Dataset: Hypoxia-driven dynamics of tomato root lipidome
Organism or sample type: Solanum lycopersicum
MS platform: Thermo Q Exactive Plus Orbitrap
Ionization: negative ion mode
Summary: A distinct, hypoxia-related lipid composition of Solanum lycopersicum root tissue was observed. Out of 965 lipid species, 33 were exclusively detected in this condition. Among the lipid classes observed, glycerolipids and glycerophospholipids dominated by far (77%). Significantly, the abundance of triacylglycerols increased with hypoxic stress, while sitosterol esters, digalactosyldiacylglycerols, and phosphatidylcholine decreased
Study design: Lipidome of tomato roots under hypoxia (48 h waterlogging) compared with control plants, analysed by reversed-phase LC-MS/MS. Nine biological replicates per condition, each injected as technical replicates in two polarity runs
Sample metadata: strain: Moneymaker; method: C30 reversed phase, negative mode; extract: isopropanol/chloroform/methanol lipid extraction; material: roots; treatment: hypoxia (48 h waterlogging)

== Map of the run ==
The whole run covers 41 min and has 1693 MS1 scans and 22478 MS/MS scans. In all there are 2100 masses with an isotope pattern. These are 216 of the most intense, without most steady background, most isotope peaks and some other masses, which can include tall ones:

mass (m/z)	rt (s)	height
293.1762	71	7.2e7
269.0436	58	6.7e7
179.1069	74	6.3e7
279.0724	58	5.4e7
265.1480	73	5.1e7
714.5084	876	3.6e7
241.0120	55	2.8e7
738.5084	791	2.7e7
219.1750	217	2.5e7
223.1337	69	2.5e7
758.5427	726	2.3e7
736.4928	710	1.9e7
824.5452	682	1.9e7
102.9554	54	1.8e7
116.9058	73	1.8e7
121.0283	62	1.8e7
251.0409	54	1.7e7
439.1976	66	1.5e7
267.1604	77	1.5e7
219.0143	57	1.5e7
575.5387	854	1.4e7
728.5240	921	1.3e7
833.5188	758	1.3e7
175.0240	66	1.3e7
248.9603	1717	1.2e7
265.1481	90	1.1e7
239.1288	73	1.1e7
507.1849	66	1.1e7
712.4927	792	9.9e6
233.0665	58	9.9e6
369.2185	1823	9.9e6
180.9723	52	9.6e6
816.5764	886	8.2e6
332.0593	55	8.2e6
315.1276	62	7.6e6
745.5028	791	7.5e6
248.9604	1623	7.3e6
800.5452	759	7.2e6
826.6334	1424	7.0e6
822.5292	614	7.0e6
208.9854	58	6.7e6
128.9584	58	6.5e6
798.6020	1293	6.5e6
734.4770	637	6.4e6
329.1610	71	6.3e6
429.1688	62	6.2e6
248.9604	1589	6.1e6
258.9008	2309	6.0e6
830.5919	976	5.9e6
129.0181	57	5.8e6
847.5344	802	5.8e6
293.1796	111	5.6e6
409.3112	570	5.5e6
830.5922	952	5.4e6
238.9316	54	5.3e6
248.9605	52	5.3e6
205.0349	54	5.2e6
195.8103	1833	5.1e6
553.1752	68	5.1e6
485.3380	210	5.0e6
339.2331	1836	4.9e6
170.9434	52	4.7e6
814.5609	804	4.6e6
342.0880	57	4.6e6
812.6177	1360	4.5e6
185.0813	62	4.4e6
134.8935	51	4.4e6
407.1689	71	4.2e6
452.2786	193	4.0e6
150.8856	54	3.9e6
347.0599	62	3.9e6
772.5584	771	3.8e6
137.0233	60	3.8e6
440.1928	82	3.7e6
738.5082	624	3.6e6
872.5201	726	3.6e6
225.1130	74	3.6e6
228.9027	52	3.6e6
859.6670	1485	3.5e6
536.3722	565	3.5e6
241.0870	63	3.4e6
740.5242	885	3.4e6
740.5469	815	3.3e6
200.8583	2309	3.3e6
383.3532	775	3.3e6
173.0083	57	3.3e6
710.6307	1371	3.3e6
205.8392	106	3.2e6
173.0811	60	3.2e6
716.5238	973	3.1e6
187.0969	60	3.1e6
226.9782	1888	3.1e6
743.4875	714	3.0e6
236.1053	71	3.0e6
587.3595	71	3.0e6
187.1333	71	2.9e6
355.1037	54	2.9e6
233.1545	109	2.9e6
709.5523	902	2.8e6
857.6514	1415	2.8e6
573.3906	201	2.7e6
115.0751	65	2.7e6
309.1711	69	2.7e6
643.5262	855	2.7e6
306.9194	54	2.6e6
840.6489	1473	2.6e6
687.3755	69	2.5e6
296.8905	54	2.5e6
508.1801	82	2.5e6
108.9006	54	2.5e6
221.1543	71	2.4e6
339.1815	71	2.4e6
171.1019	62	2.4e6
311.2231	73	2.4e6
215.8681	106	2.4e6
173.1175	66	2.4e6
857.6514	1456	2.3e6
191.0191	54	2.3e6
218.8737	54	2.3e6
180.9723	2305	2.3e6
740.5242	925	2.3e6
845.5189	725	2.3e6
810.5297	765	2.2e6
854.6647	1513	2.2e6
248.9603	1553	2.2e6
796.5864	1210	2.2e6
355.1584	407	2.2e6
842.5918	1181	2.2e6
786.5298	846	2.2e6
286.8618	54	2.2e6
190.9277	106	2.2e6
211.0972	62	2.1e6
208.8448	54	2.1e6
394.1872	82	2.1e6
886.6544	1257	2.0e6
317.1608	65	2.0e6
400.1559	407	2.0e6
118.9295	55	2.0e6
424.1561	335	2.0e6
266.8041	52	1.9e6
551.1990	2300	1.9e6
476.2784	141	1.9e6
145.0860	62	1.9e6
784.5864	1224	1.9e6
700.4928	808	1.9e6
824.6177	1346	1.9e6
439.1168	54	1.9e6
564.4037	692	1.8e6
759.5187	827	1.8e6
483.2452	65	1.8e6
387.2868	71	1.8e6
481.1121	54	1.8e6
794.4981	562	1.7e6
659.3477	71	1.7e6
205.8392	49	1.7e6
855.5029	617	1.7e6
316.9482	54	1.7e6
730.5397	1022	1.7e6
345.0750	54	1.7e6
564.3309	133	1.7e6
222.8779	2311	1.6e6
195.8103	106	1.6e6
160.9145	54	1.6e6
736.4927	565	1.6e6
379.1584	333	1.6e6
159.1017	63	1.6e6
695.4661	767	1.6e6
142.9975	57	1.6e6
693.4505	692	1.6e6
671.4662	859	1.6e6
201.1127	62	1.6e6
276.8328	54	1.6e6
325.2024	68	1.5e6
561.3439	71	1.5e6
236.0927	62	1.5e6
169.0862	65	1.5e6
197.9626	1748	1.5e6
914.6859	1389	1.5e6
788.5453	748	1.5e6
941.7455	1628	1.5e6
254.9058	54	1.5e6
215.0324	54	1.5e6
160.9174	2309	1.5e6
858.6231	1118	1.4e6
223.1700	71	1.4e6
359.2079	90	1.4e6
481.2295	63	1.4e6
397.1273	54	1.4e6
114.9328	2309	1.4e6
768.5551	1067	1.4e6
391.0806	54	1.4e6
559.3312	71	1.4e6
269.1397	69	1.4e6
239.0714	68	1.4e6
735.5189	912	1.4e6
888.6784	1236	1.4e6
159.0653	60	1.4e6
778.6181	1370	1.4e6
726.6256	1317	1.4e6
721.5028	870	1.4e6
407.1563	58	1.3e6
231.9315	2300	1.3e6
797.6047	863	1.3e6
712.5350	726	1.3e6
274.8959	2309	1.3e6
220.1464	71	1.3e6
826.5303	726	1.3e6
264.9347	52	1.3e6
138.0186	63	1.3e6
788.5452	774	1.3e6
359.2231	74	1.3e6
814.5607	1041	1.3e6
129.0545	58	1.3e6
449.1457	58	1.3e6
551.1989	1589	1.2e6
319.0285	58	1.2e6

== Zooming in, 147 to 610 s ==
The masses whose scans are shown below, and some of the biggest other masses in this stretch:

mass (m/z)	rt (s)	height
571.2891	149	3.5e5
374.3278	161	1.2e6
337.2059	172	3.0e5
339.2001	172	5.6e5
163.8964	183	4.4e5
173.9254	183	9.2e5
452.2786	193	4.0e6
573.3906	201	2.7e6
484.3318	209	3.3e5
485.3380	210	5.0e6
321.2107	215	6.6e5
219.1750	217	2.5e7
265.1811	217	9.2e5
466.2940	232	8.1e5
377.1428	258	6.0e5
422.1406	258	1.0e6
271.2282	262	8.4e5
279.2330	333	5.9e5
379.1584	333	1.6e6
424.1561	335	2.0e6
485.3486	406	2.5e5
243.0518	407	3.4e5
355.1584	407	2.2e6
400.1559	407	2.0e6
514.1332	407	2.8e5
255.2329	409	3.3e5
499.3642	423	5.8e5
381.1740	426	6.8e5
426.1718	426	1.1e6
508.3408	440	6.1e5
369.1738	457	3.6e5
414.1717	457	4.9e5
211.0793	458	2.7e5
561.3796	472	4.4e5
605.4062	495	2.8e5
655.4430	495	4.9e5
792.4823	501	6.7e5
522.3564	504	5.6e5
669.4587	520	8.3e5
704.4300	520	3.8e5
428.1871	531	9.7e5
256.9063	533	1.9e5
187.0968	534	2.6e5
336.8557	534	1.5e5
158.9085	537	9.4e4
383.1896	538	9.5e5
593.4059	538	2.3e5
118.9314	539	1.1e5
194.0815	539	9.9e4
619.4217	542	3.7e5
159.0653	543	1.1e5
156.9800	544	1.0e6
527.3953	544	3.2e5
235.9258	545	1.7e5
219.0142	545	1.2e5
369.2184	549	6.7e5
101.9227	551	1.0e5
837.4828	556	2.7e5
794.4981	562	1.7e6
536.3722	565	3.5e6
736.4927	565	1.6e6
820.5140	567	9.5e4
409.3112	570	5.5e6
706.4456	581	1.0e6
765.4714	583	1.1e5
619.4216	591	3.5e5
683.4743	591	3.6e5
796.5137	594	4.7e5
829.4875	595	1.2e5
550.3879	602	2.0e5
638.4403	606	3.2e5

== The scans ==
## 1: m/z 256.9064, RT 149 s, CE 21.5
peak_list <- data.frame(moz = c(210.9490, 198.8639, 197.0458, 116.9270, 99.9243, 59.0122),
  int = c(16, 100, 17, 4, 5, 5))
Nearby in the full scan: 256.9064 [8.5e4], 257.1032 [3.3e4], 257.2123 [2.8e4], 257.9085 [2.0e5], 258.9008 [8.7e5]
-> Likely inorganic or metal-containing ion. This scan alone may not settle the call. The spectrum may be mixed.

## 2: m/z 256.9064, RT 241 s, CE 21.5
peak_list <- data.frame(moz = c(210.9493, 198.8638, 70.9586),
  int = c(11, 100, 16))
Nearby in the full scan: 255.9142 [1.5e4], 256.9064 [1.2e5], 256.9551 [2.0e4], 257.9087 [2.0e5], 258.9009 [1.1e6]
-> Likely inorganic or metal-containing ion. This scan alone may not settle the call.

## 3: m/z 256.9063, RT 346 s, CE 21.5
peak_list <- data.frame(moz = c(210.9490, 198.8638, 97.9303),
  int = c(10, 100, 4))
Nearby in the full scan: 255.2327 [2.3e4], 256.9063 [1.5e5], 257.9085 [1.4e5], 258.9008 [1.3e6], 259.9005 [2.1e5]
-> Likely inorganic or metal-containing ion. This scan alone may not settle the call.

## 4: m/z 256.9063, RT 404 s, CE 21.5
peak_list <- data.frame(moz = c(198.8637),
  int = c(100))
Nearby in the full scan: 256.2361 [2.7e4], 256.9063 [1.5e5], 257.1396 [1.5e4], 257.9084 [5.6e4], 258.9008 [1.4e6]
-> Likely inorganic or metal-containing ion. This scan alone may not settle the call.

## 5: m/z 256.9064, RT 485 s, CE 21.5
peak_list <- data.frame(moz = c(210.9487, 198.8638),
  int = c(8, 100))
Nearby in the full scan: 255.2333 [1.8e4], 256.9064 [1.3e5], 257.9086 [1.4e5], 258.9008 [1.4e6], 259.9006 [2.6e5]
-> Likely inorganic or metal-containing ion. This scan alone may not settle the call.

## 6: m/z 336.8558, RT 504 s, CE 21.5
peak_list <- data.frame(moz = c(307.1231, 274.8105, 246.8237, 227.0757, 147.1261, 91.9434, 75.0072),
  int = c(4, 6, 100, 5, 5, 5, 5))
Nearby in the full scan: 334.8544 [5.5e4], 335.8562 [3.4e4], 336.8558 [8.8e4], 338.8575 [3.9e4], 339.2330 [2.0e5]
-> Likely inorganic or metal-containing ion.

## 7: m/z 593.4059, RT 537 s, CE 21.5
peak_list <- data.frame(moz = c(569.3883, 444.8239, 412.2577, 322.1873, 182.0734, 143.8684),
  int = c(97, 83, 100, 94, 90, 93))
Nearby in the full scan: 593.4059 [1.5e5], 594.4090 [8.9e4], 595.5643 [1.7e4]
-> The ion is C34H57O8-. This scan alone may not settle the call. Some main peaks are unassigned, so the spectrum may be mixed.

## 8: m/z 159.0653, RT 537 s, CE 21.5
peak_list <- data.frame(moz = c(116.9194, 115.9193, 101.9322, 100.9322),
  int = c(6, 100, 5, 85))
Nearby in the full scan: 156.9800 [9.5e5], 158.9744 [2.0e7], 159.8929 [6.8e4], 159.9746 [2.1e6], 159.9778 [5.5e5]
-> Likely inorganic or metal-containing ion. The spectrum may be mixed.

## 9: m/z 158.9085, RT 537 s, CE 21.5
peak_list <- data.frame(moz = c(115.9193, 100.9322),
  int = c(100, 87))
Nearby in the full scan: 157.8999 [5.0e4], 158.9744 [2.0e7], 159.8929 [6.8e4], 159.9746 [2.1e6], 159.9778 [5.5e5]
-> Likely inorganic or metal-containing ion. The spectrum may be mixed.

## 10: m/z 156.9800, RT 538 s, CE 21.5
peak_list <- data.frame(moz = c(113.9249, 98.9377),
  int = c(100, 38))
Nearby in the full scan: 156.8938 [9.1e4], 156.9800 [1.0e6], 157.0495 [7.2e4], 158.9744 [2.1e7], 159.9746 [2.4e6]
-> Likely inorganic or metal-containing ion.

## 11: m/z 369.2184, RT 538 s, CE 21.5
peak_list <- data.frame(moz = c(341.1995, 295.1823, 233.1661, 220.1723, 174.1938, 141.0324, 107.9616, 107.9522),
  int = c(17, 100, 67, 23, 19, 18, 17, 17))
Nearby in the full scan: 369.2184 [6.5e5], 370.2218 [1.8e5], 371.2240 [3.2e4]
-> Ion formula probably C22H29N2O3-. This scan alone may not settle the call.

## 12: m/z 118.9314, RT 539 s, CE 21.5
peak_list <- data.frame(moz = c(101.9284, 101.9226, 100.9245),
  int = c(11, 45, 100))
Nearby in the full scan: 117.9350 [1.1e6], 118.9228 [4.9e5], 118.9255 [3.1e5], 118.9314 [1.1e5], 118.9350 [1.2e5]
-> Likely inorganic or metal-containing ion. The spectrum may be mixed.

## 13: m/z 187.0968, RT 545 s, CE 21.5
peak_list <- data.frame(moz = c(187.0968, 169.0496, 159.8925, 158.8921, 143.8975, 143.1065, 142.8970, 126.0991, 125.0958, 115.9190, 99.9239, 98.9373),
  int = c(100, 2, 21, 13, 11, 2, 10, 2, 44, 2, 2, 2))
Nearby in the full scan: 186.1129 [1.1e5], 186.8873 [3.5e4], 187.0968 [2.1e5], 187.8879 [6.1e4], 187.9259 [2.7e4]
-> Likely inorganic or metal-containing ion. This scan alone may not settle the call.

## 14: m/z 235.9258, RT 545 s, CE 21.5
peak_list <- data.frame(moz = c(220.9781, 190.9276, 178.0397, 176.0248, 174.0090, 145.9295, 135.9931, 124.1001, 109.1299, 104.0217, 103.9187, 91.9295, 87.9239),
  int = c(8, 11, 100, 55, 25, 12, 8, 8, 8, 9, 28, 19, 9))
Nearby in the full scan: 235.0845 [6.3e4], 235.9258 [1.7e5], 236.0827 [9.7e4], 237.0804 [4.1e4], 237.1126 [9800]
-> Likely inorganic or metal-containing ion.

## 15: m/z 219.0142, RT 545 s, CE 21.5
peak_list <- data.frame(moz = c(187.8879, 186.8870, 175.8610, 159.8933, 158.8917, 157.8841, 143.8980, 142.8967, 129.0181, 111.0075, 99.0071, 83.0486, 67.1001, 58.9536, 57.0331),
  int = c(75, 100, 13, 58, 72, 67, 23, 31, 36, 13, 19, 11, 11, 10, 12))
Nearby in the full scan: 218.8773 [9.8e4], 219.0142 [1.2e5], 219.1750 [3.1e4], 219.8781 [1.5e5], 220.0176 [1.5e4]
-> Likely inorganic or metal-containing ion. The spectrum may be mixed.

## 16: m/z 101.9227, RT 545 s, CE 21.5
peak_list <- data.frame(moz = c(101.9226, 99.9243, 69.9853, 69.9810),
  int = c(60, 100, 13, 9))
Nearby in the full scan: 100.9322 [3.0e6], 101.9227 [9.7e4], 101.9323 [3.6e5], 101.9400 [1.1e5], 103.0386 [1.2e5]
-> Likely inorganic or metal-containing ion. This scan alone may not settle the call. The spectrum may be mixed.

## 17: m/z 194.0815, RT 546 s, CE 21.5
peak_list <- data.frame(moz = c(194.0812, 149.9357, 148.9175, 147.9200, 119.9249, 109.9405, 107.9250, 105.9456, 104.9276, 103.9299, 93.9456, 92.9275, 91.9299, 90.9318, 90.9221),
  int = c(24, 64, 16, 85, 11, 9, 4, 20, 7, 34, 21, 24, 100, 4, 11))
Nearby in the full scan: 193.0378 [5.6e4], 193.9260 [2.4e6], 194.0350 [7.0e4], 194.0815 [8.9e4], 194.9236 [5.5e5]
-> Likely inorganic or metal-containing ion. The spectrum may be mixed.

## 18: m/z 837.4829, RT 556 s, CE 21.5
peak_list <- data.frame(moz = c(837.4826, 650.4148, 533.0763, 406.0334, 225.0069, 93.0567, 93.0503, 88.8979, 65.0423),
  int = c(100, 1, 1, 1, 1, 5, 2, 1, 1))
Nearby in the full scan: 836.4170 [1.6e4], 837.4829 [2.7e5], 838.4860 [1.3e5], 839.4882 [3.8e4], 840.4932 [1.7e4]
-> SQDG 36:6, C45H74O12S, [M-H]-; sulfoquinovosyldiacylglycerol by its class-specific fragments.

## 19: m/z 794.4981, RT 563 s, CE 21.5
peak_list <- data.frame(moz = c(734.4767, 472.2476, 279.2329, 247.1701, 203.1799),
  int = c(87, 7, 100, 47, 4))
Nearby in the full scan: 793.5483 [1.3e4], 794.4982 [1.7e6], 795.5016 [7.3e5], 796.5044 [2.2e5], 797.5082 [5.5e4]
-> Lipid: PC 16:4_18:2 (C42H72NO8P, [M+HCOO]-). Double-bond positions are not determined.

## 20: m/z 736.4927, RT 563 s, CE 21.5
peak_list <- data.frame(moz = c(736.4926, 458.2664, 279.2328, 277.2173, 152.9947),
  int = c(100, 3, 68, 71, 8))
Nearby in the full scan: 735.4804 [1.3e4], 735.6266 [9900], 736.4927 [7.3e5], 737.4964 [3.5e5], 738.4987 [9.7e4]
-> C41H71NO8P-; most likely C41H72NO8P as [M-H]-. No structure assigned. Class: Glycerophospholipids.

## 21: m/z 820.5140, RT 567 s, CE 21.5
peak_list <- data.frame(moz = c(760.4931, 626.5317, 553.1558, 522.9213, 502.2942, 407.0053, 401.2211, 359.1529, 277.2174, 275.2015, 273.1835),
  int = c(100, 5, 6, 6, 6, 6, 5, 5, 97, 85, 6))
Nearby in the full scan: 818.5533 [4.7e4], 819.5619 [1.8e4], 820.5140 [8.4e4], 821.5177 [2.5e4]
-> Fragments are those of a phosphatidylcholine. Mass fits PC 18:3_18:4, C44H74NO8P, as [M+HCOO]-.

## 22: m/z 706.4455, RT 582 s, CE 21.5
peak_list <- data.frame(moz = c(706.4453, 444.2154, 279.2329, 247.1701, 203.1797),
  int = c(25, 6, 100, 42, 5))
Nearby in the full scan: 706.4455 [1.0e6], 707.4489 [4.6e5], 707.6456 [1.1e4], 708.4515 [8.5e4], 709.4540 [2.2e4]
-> phosphatidylethanolamine; PE 16:4_18:2; C39H66NO8P; [M-H]-.

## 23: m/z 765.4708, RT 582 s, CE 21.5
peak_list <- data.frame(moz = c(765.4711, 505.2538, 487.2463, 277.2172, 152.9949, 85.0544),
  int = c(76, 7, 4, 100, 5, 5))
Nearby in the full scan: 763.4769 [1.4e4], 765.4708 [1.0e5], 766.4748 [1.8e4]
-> phosphatidylglycerol (or its isomer BMP); PG 18:3_18:3; C42H71O10P; [M-H]-.

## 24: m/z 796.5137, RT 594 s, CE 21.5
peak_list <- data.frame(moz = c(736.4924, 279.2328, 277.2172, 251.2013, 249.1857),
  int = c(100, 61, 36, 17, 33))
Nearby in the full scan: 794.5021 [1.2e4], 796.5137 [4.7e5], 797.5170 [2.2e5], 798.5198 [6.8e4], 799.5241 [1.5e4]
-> [M+HCOO]- of PC 34:5, C42H74NO8P (rule-based lipid annotation).

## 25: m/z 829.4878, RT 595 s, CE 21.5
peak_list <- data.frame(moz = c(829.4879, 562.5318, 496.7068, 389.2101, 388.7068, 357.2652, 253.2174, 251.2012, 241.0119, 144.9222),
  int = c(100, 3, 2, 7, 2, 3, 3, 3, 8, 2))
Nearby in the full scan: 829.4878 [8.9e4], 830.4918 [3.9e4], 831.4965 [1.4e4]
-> Lipid PI 34:4 (C43H75O13P, [M-H]-); chains and positions are not fixed.

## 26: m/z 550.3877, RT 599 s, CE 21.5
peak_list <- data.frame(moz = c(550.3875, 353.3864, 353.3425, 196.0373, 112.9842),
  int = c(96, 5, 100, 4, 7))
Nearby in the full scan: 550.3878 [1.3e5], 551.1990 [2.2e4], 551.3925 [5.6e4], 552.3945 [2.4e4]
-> [M-H]- of LPE 23:0, C28H58NO7P (rule-based lipid annotation).

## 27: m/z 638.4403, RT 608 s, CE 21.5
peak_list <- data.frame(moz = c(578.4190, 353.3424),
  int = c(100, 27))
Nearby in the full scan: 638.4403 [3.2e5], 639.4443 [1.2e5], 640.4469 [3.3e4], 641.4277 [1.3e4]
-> LPC 23:0, C31H64NO7P, [M+HCOO]-; lysophosphatidylcholine by its class-specific fragments.

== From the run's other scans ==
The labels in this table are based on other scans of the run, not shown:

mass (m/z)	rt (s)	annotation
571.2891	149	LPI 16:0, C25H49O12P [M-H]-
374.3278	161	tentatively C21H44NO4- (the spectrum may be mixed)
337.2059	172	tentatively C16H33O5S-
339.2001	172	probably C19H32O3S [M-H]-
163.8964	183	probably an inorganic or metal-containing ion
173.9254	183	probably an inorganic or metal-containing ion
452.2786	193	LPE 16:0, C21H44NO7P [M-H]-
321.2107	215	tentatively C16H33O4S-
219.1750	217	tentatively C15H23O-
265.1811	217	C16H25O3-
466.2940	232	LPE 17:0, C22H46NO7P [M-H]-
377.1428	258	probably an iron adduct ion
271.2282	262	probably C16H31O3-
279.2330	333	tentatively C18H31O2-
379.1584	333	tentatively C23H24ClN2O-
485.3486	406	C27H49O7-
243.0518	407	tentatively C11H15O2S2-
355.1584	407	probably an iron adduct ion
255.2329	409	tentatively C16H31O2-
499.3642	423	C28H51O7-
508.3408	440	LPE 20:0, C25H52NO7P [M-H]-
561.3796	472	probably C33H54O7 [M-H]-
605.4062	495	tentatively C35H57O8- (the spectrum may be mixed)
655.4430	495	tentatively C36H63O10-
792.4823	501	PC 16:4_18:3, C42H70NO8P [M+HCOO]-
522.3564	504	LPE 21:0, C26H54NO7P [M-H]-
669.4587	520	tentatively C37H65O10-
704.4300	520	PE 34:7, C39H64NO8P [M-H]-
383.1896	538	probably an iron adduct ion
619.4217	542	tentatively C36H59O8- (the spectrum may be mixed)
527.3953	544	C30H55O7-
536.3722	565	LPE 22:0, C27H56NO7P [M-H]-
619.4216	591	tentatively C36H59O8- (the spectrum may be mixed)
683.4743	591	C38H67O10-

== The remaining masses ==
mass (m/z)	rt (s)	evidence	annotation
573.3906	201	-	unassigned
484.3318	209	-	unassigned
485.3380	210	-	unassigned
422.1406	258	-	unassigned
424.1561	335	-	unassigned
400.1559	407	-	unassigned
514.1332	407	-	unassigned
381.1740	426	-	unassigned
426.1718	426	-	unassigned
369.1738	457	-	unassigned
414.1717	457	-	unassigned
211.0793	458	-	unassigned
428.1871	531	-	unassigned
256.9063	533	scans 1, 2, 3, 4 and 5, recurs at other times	probably an inorganic or metal-containing ion (perhaps background, or a peak's tail)
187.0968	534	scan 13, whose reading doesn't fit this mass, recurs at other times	unassigned (perhaps background, or a peak's tail)
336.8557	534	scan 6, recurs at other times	probably an inorganic or metal-containing ion (perhaps background, or a peak's tail)
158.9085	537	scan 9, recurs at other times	probably an inorganic or metal-containing ion (perhaps background, or a peak's tail)
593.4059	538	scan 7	probably C34H57O8- (the spectrum may be mixed)
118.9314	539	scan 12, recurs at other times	probably an inorganic or metal-containing ion (perhaps background, or a peak's tail)
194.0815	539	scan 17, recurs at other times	probably an inorganic or metal-containing ion (perhaps background, or a peak's tail)
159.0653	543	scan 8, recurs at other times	probably an inorganic or metal-containing ion (perhaps background, or a peak's tail)
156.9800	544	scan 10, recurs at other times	probably an inorganic or metal-containing ion (perhaps background, or a peak's tail)
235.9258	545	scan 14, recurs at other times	probably an inorganic or metal-containing ion (perhaps background, or a peak's tail)
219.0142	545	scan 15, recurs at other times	probably an inorganic or metal-containing ion (perhaps background, or a peak's tail)
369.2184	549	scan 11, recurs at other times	tentatively C22H29N2O3- (perhaps background, or a peak's tail)
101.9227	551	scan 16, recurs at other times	probably an inorganic or metal-containing ion (perhaps background, or a peak's tail)
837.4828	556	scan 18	SQDG 36:6, C45H74O12S [M-H]-
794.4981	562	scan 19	PC 16:4_18:2, C42H72NO8P [M+HCOO]-
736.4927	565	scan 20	probably C41H72NO8P [M-H]-
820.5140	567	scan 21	PC 18:3_18:4, C44H74NO8P [M+HCOO]-
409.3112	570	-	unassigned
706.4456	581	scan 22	PE 16:4_18:2, C39H66NO8P [M-H]-
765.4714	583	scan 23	PG 18:3_18:3 or its isomer BMP, C42H71O10P [M-H]-
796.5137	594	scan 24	PC 34:5, C42H74NO8P [M+HCOO]-
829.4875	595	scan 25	PI 34:4, C43H75O13P [M-H]-
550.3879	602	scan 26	LPE 23:0, C28H58NO7P [M-H]-
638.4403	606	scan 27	LPC 23:0, C31H64NO7P [M+HCOO]-